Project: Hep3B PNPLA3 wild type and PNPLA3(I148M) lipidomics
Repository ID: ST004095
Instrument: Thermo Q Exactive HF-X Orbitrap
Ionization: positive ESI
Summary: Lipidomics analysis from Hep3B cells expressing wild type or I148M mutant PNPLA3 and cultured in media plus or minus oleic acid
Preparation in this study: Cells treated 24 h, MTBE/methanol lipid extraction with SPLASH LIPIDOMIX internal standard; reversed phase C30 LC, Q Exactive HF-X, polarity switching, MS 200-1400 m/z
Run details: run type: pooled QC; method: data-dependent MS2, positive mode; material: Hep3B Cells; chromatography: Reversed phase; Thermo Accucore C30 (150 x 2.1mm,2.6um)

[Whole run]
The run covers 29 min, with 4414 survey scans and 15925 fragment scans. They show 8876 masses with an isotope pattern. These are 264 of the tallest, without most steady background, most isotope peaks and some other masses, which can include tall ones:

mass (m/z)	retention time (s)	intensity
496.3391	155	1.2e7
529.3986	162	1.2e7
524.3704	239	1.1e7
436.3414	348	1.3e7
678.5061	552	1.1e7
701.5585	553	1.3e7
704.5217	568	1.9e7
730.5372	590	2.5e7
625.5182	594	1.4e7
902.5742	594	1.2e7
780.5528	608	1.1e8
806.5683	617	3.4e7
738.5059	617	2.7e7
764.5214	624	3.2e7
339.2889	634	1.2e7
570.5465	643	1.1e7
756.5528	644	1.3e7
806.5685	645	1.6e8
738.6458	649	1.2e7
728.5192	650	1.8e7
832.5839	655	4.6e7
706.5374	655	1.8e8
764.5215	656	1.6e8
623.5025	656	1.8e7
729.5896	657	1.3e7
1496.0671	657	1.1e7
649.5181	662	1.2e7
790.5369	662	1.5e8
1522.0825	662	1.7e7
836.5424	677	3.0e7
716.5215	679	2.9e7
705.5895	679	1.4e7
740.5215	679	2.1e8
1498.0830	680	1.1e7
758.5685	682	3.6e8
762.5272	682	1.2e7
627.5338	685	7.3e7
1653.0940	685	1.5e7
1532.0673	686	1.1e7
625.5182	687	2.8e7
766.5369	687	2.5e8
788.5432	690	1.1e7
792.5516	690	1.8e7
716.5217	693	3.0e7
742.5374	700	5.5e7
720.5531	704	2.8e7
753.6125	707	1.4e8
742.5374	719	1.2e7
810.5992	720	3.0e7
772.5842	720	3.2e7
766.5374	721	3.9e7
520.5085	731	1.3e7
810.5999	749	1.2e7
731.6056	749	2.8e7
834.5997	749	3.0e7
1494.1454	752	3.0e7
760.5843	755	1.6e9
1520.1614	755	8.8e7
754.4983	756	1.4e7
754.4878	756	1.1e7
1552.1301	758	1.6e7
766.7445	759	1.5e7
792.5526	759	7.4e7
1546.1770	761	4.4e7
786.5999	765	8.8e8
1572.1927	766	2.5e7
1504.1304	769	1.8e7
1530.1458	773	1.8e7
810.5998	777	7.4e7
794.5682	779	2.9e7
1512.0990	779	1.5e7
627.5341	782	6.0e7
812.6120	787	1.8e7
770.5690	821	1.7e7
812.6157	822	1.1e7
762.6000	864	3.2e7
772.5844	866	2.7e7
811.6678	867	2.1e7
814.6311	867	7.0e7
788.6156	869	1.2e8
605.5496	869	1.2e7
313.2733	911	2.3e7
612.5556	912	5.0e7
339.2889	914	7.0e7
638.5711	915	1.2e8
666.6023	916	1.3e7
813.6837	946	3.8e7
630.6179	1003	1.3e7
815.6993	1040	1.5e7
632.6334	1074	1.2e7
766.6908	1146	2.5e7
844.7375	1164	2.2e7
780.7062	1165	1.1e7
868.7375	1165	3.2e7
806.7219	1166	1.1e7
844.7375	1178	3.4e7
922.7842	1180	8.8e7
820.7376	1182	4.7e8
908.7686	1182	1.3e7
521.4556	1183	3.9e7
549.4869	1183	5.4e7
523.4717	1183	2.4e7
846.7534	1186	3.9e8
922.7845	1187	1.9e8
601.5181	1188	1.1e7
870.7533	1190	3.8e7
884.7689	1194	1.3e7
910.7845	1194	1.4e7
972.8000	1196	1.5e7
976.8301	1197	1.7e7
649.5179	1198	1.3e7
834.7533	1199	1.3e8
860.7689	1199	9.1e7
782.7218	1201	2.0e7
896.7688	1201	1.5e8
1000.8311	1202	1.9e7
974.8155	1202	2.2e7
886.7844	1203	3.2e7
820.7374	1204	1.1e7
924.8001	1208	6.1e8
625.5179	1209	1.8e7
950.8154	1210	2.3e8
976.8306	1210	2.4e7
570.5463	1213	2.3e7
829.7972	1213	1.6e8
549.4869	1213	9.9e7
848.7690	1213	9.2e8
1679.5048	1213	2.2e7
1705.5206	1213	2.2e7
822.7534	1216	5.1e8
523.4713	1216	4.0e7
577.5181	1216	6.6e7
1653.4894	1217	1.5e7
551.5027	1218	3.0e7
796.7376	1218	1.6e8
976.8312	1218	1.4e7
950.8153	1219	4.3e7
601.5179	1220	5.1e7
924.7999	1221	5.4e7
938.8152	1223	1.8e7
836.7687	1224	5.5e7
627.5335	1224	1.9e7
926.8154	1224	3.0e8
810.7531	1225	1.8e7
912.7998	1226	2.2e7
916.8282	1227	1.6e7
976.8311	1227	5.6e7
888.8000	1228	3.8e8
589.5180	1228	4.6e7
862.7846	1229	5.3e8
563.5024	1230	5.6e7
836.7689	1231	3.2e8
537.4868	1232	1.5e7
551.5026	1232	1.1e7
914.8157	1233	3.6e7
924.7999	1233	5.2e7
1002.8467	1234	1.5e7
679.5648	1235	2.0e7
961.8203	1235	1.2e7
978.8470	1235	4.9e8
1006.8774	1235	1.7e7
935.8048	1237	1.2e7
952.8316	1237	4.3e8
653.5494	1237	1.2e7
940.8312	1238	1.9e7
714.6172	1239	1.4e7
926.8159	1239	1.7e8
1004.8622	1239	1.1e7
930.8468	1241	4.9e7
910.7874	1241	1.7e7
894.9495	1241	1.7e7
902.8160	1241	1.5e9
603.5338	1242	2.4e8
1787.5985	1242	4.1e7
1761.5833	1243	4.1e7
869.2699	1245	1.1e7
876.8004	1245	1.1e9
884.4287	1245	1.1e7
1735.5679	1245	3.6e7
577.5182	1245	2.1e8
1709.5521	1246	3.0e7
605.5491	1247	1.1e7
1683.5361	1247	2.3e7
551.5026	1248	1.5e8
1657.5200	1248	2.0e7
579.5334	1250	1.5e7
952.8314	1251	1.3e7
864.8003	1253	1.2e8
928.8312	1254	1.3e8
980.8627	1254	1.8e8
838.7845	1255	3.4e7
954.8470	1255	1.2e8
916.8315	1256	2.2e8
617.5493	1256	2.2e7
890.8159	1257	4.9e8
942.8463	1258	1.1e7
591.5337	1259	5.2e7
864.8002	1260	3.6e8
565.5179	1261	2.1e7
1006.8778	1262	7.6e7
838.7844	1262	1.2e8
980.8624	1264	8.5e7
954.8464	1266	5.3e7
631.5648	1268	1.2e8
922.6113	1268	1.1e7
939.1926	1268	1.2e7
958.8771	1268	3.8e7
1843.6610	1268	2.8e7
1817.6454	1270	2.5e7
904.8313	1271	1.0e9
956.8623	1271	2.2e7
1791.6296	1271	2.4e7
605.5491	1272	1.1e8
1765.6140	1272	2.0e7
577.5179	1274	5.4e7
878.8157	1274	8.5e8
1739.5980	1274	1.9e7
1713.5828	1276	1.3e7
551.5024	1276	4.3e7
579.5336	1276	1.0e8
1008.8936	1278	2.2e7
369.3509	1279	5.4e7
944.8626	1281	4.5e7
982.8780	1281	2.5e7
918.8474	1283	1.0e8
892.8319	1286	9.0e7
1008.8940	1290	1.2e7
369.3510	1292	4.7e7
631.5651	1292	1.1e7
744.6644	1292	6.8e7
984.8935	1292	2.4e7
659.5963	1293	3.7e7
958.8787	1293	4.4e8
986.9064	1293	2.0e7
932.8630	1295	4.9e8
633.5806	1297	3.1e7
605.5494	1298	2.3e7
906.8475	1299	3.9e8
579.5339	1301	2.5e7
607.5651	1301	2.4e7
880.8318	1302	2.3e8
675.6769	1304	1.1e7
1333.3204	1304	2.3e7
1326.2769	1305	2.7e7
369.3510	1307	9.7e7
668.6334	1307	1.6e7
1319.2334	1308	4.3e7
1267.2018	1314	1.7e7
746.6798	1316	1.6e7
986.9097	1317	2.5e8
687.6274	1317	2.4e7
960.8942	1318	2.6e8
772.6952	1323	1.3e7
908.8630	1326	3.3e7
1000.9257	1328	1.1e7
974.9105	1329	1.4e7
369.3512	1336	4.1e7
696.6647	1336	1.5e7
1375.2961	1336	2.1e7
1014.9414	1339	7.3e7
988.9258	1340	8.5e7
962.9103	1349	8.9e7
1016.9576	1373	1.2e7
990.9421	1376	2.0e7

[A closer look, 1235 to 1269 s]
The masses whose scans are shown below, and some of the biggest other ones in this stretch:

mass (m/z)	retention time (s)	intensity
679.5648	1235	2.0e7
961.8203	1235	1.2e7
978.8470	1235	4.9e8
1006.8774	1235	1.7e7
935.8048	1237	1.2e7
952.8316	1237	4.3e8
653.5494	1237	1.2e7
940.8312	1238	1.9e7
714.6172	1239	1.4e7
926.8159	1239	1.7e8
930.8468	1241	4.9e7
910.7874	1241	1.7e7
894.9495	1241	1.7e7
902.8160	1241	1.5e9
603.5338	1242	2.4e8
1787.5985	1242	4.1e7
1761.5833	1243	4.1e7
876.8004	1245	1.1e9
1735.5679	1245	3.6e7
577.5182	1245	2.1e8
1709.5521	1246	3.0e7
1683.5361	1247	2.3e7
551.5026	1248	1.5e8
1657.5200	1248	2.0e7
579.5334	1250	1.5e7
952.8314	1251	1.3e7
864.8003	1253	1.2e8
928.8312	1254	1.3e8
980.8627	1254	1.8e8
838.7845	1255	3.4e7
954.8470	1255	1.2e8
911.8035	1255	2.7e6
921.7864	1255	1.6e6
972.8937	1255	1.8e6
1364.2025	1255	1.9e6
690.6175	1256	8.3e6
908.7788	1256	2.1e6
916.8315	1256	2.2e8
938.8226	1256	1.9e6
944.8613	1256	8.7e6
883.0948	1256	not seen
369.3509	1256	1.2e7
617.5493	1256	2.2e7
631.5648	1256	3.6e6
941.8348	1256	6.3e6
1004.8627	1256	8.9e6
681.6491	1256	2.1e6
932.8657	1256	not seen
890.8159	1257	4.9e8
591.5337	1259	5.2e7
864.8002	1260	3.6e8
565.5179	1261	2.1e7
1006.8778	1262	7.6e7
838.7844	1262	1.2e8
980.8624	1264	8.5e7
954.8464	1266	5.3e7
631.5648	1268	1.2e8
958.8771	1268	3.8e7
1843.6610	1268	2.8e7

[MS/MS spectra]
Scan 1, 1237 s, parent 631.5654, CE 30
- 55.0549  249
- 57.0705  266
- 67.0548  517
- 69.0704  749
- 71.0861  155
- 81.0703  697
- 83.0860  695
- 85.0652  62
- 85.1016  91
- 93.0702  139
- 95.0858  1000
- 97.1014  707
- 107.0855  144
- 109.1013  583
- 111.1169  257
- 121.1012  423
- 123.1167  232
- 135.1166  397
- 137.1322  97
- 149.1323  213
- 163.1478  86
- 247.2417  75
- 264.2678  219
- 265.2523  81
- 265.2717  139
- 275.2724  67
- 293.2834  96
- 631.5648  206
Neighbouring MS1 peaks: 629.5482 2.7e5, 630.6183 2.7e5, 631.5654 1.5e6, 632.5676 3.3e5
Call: Likely formula C41H76O5 ([M+H-H2O]+, ion C41H75O4+). (p = 0.91).
Peaks: 631.5648 precursor; 265.2523 C18H33O+; 247.2417 C18H31+; 163.1478 C12H19+; 149.1323 C11H17+; 137.1322 C10H17+; 135.1166 C10H15+; 123.1167 C9H15+; 121.1012 C9H13+; 111.1169 C8H15+; 109.1013 C8H13+; 107.0855 C8H11+; 97.1014 C7H13+; 95.0858 C7H11+; 93.0702 C7H9+; 85.1016 C6H13+; 85.0652 C5H9O+; 83.0860 C6H11+; 81.0703 C6H9+; 71.0861 C5H11+; 69.0704 C5H9+; 67.0548 C5H7+; 57.0705 C4H9+; 55.0549 C4H7+

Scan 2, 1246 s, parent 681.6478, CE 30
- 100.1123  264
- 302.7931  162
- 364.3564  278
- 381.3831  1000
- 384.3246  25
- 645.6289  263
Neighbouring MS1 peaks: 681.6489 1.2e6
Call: Ion formula C42H85N2O4+; adduct and structure open.

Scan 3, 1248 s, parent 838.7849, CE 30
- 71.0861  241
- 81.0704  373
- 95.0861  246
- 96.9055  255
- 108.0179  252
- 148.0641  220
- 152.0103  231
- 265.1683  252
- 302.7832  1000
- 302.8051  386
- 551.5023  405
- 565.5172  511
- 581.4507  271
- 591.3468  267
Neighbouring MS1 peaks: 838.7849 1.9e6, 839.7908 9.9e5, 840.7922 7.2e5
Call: Ion formula probably C52H104NO6+. Some main peaks are unassigned, so the spectrum may be mixed.

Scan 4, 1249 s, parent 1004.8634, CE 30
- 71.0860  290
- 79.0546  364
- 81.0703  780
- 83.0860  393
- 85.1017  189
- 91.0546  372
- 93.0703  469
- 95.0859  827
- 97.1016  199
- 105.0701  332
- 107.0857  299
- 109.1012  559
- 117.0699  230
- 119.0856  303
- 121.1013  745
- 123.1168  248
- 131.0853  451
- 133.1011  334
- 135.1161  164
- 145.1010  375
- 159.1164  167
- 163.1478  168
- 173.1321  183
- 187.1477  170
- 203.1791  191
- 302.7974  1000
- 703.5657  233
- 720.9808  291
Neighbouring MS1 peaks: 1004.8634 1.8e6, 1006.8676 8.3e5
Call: Ion formula C65H114NO6+; adduct and structure open. (p = 0.98).
Peaks: 703.5657 C47H75O4+; 203.1791 C15H23+; 187.1477 C14H19+; 173.1321 C13H17+; 163.1478 C12H19+; 159.1164 C12H15+; 145.1010 C11H13+; 135.1161 C10H15+; 133.1011 C10H13+; 131.0853 C10H11+; 123.1168 C9H15+; 121.1013 C9H13+; 119.0856 C9H11+; 117.0699 C9H9+; 109.1012 C8H13+; 107.0857 C8H11+; 105.0701 C8H9+; 97.1016 C7H13+; 95.0859 C7H11+; 93.0703 C7H9+; 91.0546 C7H7+; 85.1017 C6H13+; 83.0860 C6H11+; 81.0703 C6H9+; 79.0546 C6H7+; 71.0860 C5H11+

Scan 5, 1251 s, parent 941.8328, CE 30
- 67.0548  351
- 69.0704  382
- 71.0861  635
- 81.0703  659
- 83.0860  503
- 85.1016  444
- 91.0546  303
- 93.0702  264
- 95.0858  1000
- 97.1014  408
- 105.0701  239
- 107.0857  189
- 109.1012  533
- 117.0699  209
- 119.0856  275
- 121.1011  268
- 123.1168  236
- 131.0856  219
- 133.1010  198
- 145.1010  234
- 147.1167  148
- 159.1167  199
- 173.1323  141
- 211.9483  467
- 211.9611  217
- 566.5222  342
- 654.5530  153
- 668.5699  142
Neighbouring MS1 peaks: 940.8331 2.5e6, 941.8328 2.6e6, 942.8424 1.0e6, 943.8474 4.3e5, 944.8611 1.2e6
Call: Ion formula probably C60H110NO6+.

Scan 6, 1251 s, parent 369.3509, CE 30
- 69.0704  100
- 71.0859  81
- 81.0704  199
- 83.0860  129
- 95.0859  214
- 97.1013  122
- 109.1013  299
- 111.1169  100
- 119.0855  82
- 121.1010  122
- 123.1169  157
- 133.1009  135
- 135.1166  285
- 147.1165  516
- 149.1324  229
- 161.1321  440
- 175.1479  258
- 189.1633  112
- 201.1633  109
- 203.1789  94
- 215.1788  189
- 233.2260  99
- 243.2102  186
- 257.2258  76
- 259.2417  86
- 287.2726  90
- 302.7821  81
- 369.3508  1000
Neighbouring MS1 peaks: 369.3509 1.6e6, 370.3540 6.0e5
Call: [M+H-H2O]+ of C27H46O; a weak lead is Cholesterol, CC(C)CCCC(C)C1CCC2C3CC=C4CC(O)CCC4(C)C3CCC12C or something close to it. (p = 0.60).
Possible structures for C27H46O [M+H-H2O]+ (probability): Cholesterol, CC(C)CCCC(C)C1CCC2C3CC=C4CC(O)CCC4(C)C3CCC12C, p=30%; other, p=70%
Peaks: 369.3508 precursor; 259.2417 C19H31+; 233.2260 C17H29+; 201.1633 C15H21+; 189.1633 C14H21+; 175.1479 C13H19+; 161.1321 C12H17+; 149.1324 C11H17+; 147.1165 C11H15+; 135.1166 C10H15+; 133.1009 C10H13+; 123.1169 C9H15+; 121.1010 C9H13+; 119.0855 C9H11+; 111.1169 C8H15+; 109.1013 C8H13+; 97.1013 C7H13+; 95.0859 C7H11+; 83.0860 C6H11+; 81.0704 C6H9+; 71.0859 C5H11+; 69.0704 C5H9+

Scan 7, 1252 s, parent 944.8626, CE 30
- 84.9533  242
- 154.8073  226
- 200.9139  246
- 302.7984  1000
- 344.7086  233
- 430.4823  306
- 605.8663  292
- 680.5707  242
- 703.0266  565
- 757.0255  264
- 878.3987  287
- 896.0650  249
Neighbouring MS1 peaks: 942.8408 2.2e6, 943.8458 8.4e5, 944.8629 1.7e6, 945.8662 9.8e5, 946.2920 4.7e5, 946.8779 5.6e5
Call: Ion formula probably C60H114NO6+. Some main peaks are unassigned, so the spectrum may be mixed.

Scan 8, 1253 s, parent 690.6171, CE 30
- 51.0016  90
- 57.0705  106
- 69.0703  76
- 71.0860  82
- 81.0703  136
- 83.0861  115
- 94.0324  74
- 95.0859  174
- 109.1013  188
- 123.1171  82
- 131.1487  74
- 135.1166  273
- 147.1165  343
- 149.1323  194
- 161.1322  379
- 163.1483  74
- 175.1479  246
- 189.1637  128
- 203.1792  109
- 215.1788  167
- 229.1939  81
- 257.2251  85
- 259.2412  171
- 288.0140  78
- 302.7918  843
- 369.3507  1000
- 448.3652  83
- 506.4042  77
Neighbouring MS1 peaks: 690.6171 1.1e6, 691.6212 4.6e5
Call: Fragments are those of a cholesteryl ester. Mass fits CE 20:4, C47H76O2, as [M+NH4]+.
Peaks: 203.1792 C15H23+; 189.1637 C14H21+; 175.1479 C13H19+; 163.1483 C12H19+; 161.1322 C12H17+; 149.1323 C11H17+; 147.1165 C11H15+; 135.1166 C10H15+; 123.1171 C9H15+; 109.1013 C8H13+; 95.0859 C7H11+; 83.0861 C6H11+; 81.0703 C6H9+; 71.0860 C5H11+; 69.0703 C5H9+; 57.0705 C4H9+

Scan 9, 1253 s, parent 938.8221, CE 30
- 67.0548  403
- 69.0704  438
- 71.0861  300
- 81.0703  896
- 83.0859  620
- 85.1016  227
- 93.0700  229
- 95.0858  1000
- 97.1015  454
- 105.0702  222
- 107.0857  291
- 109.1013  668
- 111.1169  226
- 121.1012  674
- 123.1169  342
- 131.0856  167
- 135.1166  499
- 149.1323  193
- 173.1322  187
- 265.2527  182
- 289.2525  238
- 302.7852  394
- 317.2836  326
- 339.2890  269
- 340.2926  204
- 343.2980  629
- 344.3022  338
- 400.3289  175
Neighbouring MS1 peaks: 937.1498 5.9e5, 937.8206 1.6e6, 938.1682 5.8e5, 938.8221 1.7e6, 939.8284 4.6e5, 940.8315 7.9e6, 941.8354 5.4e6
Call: Unknown.

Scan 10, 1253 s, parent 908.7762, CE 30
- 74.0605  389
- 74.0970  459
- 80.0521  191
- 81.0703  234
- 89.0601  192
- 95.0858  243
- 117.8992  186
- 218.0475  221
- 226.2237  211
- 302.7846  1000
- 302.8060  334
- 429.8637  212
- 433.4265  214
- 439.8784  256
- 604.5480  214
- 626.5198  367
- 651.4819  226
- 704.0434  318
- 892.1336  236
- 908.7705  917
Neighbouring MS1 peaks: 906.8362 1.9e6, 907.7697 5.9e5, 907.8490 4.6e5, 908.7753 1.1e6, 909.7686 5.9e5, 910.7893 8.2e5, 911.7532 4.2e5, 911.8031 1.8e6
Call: No confident match or formula.

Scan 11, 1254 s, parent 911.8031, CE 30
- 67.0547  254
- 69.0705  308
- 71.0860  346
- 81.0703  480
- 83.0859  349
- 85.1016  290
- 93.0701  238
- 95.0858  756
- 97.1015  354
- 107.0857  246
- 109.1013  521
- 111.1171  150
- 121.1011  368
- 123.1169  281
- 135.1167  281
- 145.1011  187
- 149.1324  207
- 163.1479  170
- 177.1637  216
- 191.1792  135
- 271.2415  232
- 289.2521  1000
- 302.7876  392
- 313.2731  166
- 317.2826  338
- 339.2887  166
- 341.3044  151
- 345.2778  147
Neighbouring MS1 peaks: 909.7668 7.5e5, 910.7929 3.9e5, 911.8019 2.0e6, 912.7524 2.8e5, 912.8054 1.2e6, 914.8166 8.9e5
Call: Unassigned.

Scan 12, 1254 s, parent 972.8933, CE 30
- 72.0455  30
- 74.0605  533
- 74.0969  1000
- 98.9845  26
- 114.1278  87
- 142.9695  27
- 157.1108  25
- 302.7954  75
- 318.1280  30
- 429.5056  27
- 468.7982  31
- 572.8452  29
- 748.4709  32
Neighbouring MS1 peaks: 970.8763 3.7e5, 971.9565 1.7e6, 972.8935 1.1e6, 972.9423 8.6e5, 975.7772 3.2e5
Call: Ion formula probably C62H118NO6+. (p = 0.74)

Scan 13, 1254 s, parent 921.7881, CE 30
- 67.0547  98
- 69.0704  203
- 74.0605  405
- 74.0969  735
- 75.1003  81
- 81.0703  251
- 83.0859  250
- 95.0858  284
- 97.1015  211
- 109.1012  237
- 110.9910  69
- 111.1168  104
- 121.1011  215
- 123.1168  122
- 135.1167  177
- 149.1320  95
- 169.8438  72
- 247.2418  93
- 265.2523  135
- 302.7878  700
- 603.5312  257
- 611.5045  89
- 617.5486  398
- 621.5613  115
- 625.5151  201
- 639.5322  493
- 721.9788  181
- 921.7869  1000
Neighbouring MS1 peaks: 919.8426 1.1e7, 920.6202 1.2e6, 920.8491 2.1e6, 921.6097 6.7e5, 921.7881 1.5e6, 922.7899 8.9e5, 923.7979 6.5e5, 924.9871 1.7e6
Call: Not annotated.

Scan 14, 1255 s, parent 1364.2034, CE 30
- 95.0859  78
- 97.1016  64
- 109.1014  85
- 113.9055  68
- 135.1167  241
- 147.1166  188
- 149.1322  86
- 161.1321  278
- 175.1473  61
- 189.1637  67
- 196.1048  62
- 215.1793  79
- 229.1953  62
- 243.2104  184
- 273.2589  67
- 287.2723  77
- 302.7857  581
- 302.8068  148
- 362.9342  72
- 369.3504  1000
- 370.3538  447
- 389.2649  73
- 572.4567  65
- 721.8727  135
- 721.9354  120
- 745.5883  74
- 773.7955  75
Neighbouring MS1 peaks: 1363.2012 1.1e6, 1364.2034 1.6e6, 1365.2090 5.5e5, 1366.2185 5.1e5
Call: Not annotated.

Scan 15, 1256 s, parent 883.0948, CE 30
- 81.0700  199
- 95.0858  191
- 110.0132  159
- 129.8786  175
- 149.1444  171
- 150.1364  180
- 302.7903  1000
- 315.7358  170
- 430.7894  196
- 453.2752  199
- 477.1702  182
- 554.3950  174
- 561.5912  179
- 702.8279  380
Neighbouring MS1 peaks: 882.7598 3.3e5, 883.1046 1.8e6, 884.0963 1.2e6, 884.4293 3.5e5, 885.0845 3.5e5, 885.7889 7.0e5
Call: Not annotated.

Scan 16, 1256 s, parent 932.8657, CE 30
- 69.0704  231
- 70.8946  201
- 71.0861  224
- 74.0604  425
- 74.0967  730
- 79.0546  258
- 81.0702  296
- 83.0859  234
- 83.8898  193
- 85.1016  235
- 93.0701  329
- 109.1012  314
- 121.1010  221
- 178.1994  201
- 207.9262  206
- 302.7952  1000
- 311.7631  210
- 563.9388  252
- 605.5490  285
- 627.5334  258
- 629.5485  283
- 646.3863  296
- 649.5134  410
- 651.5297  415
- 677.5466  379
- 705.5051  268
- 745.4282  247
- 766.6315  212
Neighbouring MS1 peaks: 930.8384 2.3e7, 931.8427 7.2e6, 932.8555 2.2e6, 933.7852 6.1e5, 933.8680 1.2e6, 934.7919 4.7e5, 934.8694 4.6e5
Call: Unknown.

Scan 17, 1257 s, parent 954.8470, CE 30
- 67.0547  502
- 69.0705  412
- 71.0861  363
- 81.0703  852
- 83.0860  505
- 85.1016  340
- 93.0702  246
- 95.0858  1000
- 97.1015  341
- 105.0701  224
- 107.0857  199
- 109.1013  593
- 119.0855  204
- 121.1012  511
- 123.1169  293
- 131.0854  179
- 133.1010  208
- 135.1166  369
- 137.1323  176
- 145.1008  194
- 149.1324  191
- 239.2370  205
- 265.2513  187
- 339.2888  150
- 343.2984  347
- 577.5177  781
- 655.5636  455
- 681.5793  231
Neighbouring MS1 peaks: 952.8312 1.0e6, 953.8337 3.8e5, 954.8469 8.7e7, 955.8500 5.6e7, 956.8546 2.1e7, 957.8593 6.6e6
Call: [M+NH4]+ of TG 58:5, C61H108O6 (rule-based lipid annotation).
Peaks: 239.2370 C16H31O+; 149.1324 C11H17+; 145.1008 C11H13+; 137.1323 C10H17+; 135.1166 C10H15+; 133.1010 C10H13+; 131.0854 C10H11+; 123.1169 C9H15+; 121.1012 C9H13+; 119.0855 C9H11+; 109.1013 C8H13+; 107.0857 C8H11+; 105.0701 C8H9+; 97.1015 C7H13+; 95.0858 C7H11+; 93.0702 C7H9+; 85.1016 C6H13+; 83.0860 C6H11+; 81.0703 C6H9+; 71.0861 C5H11+; 69.0705 C5H9+; 67.0547 C5H7+

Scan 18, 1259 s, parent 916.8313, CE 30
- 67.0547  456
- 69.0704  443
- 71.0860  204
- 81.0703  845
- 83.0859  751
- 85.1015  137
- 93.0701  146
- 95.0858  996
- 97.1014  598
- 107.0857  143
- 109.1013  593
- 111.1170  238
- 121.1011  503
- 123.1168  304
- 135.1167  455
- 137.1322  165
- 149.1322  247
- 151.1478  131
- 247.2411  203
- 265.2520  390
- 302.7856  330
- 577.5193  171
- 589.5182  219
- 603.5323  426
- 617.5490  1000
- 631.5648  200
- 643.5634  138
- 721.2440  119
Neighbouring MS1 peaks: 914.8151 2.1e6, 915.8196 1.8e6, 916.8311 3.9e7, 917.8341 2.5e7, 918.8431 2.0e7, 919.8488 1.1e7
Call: [M+NH4]+ of TG 55:3, C58H106O6 (rule-based lipid annotation).
Peaks: 577.5193 C37H69O4+; 151.1478 C11H19+; 149.1322 C11H17+; 137.1322 C10H17+; 135.1167 C10H15+; 123.1168 C9H15+; 121.1011 C9H13+; 111.1170 C8H15+; 109.1013 C8H13+; 107.0857 C8H11+; 97.1014 C7H13+; 95.0858 C7H11+; 93.0701 C7H9+; 85.1015 C6H13+; 83.0859 C6H11+; 81.0703 C6H9+; 71.0860 C5H11+; 69.0704 C5H9+; 67.0547 C5H7+

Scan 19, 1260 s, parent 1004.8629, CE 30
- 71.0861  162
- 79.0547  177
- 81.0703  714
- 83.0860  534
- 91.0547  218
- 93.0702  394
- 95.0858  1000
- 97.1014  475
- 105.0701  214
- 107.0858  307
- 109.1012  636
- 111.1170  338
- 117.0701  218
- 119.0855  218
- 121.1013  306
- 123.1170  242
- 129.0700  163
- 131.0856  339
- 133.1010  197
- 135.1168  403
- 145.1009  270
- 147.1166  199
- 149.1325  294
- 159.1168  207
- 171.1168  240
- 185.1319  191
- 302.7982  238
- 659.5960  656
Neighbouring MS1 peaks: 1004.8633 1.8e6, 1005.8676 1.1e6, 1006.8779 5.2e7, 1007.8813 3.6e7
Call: Ion formula C65H114NO6+; adduct and structure open. (p = 0.98). Likely class: Glycerolipids.
Peaks: 185.1319 C14H17+; 171.1168 C13H15+; 159.1168 C12H15+; 149.1325 C11H17+; 147.1166 C11H15+; 145.1009 C11H13+; 135.1168 C10H15+; 133.1010 C10H13+; 131.0856 C10H11+; 129.0700 C10H9+; 123.1170 C9H15+; 121.1013 C9H13+; 119.0855 C9H11+; 117.0701 C9H9+; 111.1170 C8H15+; 109.1012 C8H13+; 107.0858 C8H11+; 105.0701 C8H9+; 97.1014 C7H13+; 95.0858 C7H11+; 93.0702 C7H9+; 91.0547 C7H7+; 83.0860 C6H11+; 81.0703 C6H9+; 79.0547 C6H7+; 71.0861 C5H11+

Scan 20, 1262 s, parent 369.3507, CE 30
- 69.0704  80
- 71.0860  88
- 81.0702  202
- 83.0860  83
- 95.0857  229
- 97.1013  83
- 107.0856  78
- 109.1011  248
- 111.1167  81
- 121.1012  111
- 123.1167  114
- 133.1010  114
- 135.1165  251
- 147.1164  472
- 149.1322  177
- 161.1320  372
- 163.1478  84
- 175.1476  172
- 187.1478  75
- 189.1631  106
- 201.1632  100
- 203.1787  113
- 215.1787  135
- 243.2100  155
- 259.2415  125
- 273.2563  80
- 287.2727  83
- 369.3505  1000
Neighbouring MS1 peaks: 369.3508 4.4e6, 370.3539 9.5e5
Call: [M+H-2H2O]+ of C27H48O2; a weak lead is 5-beta-cholestan-3-beta,6-beta-diol, CC(C)CCCC(C)C1CCC2C3CC(O)C4CC(O)CCC4(C)C3CCC12C or something close to it. (p = 0.68). Likely class: Steroids and steroid derivatives.
Peaks: 369.3505 precursor; 201.1632 C15H21+; 187.1478 C14H19+; 175.1476 C13H19+; 163.1478 C12H19+; 161.1320 C12H17+; 149.1322 C11H17+; 147.1164 C11H15+; 135.1165 C10H15+; 133.1010 C10H13+; 123.1167 C9H15+; 121.1012 C9H13+; 111.1167 C8H15+; 109.1011 C8H13+; 107.0856 C8H11+; 97.1013 C7H13+; 95.0857 C7H11+; 83.0860 C6H11+; 81.0702 C6H9+; 71.0860 C5H11+; 69.0704 C5H9+

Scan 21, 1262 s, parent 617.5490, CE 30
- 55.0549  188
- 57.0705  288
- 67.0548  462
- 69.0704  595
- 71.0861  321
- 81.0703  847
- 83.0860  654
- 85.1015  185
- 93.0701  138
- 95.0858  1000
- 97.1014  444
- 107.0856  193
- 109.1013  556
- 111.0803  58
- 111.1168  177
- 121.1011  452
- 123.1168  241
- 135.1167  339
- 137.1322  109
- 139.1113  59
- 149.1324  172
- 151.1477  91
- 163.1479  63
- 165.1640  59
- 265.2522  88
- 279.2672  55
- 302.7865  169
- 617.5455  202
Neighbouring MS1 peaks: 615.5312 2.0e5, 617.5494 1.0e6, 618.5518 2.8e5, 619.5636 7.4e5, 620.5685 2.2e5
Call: Ion formula probably C40H73O4+.
Peaks: 617.5455 precursor; 265.2522 C18H33O+; 165.1640 C12H21+; 163.1479 C12H19+; 151.1477 C11H19+; 149.1324 C11H17+; 139.1113 C9H15O+; 137.1322 C10H17+; 135.1167 C10H15+; 123.1168 C9H15+; 121.1011 C9H13+; 111.1168 C8H15+; 111.0803 C7H11O+; 109.1013 C8H13+; 107.0856 C8H11+; 97.1014 C7H13+; 95.0858 C7H11+; 93.0701 C7H9+; 85.1015 C6H13+; 83.0860 C6H11+; 81.0703 C6H9+; 71.0861 C5H11+; 69.0704 C5H9+; 67.0548 C5H7+; 57.0705 C4H9+; 55.0549 C4H7+

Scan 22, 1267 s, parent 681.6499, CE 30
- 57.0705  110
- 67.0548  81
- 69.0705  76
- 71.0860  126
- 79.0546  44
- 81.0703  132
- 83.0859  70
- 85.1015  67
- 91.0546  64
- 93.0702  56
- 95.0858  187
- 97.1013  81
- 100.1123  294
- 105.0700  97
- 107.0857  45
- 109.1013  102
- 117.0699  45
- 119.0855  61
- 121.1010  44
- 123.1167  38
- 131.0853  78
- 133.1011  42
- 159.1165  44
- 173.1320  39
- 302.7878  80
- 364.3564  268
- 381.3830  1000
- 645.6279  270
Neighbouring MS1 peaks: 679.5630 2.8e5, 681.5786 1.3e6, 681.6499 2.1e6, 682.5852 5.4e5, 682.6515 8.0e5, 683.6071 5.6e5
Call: Not annotated.

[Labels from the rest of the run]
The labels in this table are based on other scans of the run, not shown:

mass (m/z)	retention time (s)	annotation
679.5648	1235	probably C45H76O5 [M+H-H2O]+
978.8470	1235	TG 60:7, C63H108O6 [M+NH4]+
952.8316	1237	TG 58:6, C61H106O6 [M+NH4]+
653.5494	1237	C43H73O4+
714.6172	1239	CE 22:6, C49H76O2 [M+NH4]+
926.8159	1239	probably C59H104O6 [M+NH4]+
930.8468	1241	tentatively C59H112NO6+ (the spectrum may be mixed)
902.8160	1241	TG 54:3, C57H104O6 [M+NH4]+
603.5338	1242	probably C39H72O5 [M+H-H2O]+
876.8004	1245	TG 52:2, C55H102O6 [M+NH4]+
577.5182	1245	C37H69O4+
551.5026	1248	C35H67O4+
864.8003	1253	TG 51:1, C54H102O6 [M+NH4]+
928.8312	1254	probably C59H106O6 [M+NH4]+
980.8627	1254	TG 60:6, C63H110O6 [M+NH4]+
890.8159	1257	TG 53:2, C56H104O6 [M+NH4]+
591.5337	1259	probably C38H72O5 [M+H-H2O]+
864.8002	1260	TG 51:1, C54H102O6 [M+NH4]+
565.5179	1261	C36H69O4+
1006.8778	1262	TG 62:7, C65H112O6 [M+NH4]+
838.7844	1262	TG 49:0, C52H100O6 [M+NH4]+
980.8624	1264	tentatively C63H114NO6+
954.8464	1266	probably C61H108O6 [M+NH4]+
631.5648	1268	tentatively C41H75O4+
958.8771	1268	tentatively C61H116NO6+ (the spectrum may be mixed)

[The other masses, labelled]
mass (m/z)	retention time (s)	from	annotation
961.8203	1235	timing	probably [M+H]+ of the molecule that gives 978.8470 (TG 60:7)
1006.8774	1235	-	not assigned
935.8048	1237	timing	probably [M+H]+ of the molecule that gives 952.8316 (TG 58:6)
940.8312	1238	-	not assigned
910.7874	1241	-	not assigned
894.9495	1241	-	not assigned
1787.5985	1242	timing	probably [2M+NH4]+ of the molecule that gives 902.8160 (TG 54:3)
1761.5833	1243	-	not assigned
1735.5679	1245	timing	probably [2M+NH4]+ of the molecule that gives 876.8004 (TG 52:2)
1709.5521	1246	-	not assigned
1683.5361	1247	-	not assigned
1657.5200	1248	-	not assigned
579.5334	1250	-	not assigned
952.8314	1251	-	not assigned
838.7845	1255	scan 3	tentatively C52H104NO6+ (the spectrum may be mixed)
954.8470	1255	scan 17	TG 58:5, C61H108O6 [M+NH4]+
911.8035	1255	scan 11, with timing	probably [M+H]+ of the molecule that gives 928.8312 (C59H106O6)
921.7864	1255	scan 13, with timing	probably [M+Na]+ of the molecule that gives 916.8315 (TG 55:3)
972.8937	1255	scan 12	tentatively C62H118NO6+
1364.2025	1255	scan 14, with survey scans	probably an isotope peak of 1363.2032
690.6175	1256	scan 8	CE 20:4, C47H76O2 [M+NH4]+
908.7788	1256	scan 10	not assigned
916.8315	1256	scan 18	TG 55:3, C58H106O6 [M+NH4]+
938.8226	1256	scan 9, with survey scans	probably an isotope peak of 937.8207
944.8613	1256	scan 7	tentatively C60H114NO6+ (the spectrum may be mixed)
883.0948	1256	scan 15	not assigned
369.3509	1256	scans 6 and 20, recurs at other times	tentatively Cholesterol or an isomer, C27H46O [M+H-H2O]+ (perhaps background, or a peak's tail)
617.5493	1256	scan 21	tentatively C40H73O4+
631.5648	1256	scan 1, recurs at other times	probably C41H76O5 [M+H-H2O]+ (perhaps background, or a peak's tail)
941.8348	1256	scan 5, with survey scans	probably an isotope peak of 940.8309
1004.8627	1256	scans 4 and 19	C65H114NO6+
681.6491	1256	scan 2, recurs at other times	probably C42H85N2O4+ (perhaps background, or a peak's tail)
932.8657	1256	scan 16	not assigned
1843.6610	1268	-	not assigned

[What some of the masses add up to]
- At 1235 s, 2 masses probably come from one molecule, TG 60:7 (C63H108O6): 978.8470 [M+NH4]+ and 961.8203 [M+H]+.
- At 1237 s, 2 masses probably come from one molecule, TG 58:6 (C61H106O6): 952.8316 [M+NH4]+ and 935.8048 [M+H]+.
- At 1241 s, 2 masses probably come from one molecule, TG 54:3 (C57H104O6): 902.8160 [M+NH4]+ and 1787.5985 [2M+NH4]+.
- At 1245 s, 2 masses probably come from one molecule, TG 52:2 (C55H102O6): 876.8004 [M+NH4]+ and 1735.5679 [2M+NH4]+.
- At 1254 s, 2 masses probably come from one molecule, C59H106O6: 928.8312 [M+NH4]+ and 911.8035 [M+H]+.
- At 1256 s, 2 masses probably come from one molecule, TG 55:3 (C58H106O6): 916.8315 [M+NH4]+ and 921.7864 [M+Na]+.